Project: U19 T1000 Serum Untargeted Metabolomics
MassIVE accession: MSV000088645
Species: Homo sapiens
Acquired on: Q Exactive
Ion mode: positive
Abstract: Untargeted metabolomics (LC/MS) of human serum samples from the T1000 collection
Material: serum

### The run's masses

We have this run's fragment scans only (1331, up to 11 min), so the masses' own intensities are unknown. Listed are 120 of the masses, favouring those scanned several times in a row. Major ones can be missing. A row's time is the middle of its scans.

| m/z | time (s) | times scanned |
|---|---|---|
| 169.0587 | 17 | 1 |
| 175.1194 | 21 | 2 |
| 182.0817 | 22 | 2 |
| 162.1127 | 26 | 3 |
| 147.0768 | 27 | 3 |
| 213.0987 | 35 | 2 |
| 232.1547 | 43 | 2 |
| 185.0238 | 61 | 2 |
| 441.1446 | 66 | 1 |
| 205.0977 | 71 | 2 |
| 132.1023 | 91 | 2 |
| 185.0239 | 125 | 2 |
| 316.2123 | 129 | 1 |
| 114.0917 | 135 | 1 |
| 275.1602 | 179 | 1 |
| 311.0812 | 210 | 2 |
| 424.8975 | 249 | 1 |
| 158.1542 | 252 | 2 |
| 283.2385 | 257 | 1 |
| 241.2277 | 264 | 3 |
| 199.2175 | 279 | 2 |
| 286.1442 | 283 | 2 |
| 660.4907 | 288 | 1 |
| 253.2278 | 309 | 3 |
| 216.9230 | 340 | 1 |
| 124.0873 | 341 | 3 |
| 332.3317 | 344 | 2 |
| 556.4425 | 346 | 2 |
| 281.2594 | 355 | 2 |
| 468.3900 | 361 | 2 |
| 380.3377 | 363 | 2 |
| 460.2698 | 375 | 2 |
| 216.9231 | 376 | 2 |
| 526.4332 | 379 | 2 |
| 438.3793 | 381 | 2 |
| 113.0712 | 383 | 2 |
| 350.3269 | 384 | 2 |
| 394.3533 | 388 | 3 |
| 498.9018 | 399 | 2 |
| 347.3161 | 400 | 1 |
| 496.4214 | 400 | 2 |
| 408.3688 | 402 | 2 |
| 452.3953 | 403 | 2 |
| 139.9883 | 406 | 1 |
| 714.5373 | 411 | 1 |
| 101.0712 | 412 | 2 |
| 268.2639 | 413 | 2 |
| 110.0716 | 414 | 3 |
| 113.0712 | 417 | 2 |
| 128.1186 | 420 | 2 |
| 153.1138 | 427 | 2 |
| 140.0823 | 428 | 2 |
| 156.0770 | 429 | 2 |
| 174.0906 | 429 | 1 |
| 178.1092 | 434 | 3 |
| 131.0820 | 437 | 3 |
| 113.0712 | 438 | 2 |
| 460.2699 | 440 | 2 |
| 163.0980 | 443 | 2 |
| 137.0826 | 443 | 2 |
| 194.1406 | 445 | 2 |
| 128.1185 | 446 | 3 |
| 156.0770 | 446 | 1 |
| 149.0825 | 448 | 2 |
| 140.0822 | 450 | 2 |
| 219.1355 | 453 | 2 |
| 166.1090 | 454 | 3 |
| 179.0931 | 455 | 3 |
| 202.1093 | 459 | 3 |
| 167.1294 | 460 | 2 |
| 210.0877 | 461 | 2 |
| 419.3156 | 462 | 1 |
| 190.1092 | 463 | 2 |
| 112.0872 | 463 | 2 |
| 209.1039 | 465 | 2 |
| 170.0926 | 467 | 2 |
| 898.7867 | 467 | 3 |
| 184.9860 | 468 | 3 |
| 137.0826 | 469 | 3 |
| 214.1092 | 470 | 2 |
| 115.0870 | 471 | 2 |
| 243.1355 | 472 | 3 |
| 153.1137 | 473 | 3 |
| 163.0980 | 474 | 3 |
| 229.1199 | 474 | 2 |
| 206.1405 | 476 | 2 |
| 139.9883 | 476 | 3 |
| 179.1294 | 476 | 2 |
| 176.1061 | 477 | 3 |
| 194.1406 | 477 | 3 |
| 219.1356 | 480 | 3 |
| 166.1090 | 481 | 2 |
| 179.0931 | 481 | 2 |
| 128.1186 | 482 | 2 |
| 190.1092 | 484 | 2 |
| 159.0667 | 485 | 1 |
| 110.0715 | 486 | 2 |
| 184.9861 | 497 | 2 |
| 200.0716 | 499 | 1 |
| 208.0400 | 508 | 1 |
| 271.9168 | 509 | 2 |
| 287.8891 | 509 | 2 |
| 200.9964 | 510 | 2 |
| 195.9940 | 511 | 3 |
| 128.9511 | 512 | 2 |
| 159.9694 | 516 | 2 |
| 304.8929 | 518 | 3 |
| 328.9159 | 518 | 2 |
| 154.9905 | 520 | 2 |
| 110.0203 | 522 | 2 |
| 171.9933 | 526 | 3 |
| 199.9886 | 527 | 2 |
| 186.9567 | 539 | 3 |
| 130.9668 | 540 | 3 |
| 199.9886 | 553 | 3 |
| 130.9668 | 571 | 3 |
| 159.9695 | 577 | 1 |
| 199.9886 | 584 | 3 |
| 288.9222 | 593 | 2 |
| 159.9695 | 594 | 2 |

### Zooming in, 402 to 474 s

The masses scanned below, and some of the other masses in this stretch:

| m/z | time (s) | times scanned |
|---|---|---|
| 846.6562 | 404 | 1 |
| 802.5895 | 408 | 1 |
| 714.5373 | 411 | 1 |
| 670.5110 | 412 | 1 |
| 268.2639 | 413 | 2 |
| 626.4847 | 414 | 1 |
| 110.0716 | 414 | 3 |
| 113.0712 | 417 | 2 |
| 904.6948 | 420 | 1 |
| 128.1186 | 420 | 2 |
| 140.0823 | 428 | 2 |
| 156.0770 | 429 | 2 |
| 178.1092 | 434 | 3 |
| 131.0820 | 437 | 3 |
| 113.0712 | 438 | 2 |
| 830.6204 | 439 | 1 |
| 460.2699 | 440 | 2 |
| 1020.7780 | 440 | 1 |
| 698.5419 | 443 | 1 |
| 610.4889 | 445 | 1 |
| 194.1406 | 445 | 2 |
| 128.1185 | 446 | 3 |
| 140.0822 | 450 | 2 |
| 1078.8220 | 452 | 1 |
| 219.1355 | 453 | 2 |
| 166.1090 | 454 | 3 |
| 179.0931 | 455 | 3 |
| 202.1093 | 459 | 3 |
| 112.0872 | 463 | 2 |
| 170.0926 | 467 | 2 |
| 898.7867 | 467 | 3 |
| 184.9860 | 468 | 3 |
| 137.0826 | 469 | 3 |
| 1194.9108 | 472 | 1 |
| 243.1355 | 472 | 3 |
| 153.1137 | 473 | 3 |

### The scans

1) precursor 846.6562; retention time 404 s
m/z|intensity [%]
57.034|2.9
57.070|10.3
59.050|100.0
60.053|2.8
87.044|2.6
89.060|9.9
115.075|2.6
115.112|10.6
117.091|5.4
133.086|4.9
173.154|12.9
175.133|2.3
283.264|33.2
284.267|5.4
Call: Low-mass fragments fit 173.154 C10H21O2+, 117.091 C6H13O2+, 115.112 C7H15O+, 89.060 C4H9O2+, 59.050 C3H7O+, 57.070 C4H9+.

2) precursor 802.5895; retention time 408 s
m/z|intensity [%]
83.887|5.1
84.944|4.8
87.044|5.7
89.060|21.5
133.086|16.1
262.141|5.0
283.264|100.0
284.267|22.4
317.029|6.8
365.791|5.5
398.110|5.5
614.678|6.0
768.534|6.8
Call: Likely CCCCCCCCCCCCCCCC(=O)OCCOCCOCCOCCOCCOCCOCCOCCOCCOCCOCCOCCO or a close isomer (C40H80O14, [M+NH4]+). Likely class: Fatty Acyls.
Peak assignments:
  m/z 87.044 C4H7O2+
  m/z 89.060 C4H9O2+
  m/z 133.086 C6H13O3+
  m/z 283.264 C18H35O2+

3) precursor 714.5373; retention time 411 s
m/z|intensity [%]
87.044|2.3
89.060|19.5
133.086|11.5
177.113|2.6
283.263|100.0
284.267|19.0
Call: Likely CCCCCCCCCCCCCCCC(=O)OCCOCCOCCOCCOCCOCCOCCOCCOCCOCCO or a close isomer (C36H72O12, [M+NH4]+).
Peak assignments:
  m/z 89.060 C4H9O2+
  m/z 133.086 C6H13O3+
  m/z 283.263 C18H35O2+

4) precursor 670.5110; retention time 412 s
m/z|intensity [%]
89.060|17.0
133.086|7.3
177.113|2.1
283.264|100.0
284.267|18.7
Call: Likely CCCCCCCCCCCCCCCC(=O)OCCOCCOCCOCCOCCOCCOCCOCCOCCO or a close isomer (C34H68O11, [M+NH4]+).
Peak assignments:
  m/z 89.060 C4H9O2+
  m/z 133.086 C6H13O3+
  m/z 283.264 C18H35O2+

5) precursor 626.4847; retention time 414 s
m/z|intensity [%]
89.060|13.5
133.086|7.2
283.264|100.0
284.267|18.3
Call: Likely CCCCCCCCCCCCCCCC(=O)OCCOCCOCCOCCOCCOCCOCCOCCO or a close isomer (C32H64O10, [M+NH4]+).
Peak assignments:
  m/z 89.060 C4H9O2+
  m/z 133.086 C6H13O3+
  m/z 283.264 C18H35O2+

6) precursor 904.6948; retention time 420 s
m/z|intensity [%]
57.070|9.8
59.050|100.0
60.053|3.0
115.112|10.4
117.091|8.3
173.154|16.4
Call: Tentative composition C46H98NO15+.
Peak assignments:
  m/z 57.070 C4H9+
  m/z 59.050 C3H7O+
  m/z 115.112 C7H15O+
  m/z 117.091 C6H13O2+
  m/z 173.154 C10H21O2+

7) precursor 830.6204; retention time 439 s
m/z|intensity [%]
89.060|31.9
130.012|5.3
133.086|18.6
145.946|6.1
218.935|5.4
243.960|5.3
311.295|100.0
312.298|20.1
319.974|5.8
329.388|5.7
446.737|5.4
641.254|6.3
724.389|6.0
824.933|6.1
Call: Low-mass fragments fit 133.086 C6H13O3+, 89.060 C4H9O2+. Possible markers: 133.086 (polyethylene glycol unit), 89.060 (polyethylene glycol unit).

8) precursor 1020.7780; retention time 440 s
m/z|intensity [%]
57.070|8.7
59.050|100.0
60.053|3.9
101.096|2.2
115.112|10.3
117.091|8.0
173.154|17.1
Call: Low-mass fragments fit 173.154 C10H21O2+, 117.091 C6H13O2+, 115.112 C7H15O+, 59.050 C3H7O+, 57.070 C4H9+.

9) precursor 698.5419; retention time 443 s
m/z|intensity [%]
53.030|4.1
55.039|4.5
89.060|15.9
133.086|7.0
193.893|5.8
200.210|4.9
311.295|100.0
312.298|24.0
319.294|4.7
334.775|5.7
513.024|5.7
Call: Low-mass fragments fit 133.086 C6H13O3+, 89.060 C4H9O2+. Possible markers: 89.060 (polyethylene glycol unit). Tentative formulas, best first: C36H76NO11+, score 0.19.

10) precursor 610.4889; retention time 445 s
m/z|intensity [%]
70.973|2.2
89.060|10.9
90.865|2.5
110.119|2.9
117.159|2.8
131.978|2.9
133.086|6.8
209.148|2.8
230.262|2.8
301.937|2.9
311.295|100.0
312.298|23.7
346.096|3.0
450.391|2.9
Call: Low-mass fragments fit 133.086 C6H13O3+, 89.060 C4H9O2+. Tentative formulas, best first: C32H68NO9+, score 0.35.

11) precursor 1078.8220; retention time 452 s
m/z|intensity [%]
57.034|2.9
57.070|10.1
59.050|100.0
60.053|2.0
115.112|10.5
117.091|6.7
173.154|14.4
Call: Low-mass fragments fit 173.154 C10H21O2+, 117.091 C6H13O2+, 115.112 C7H15O+, 59.050 C3H7O+, 57.070 C4H9+.

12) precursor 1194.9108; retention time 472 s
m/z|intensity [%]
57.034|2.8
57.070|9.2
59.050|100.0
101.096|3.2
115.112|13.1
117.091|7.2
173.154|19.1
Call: Low-mass fragments fit 173.154 C10H21O2+, 117.091 C6H13O2+, 115.112 C7H15O+, 59.050 C3H7O+, 57.070 C4H9+.

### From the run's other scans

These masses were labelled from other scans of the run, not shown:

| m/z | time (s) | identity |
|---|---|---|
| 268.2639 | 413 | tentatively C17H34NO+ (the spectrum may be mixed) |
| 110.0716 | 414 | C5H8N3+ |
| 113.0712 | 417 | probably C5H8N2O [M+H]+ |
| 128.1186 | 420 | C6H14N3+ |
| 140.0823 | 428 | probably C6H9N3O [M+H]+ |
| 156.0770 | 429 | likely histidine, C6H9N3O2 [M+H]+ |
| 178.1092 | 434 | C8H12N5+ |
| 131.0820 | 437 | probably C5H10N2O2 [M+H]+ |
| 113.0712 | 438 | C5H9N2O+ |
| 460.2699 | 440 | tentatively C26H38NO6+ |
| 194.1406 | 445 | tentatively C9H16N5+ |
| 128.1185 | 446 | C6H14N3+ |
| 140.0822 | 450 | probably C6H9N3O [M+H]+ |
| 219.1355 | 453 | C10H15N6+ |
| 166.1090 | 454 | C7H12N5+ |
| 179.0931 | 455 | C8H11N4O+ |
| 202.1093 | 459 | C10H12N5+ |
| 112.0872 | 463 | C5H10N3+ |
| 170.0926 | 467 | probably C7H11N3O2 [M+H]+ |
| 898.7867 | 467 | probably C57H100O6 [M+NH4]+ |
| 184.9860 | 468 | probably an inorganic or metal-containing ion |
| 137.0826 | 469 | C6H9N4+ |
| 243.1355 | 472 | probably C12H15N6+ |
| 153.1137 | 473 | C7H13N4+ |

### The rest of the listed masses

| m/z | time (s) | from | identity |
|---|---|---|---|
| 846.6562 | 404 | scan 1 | unlabelled |
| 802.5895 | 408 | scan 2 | likely CCCCCCCCCCCCCCCC(=O)OCCOCCOCCOCCOCCOCCOCCOCCOCCOCCOCCOCCO or an isomer, C40H80O14 [M+NH4]+, usually a lab contaminant |
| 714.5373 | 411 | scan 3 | likely CCCCCCCCCCCCCCCC(=O)OCCOCCOCCOCCOCCOCCOCCOCCOCCOCCO or an isomer, C36H72O12 [M+NH4]+, usually a lab contaminant |
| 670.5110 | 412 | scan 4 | likely CCCCCCCCCCCCCCCC(=O)OCCOCCOCCOCCOCCOCCOCCOCCOCCO or an isomer, C34H68O11 [M+NH4]+, usually a lab contaminant |
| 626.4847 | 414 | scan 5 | likely CCCCCCCCCCCCCCCC(=O)OCCOCCOCCOCCOCCOCCOCCOCCO or an isomer, C32H64O10 [M+NH4]+, usually a lab contaminant |
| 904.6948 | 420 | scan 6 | tentatively C46H98NO15+ |
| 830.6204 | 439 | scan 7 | unlabelled |
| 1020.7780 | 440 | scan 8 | unlabelled |
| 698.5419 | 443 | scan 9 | unlabelled |
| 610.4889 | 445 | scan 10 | unlabelled |
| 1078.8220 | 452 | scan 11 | unlabelled |
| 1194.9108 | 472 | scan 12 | unlabelled |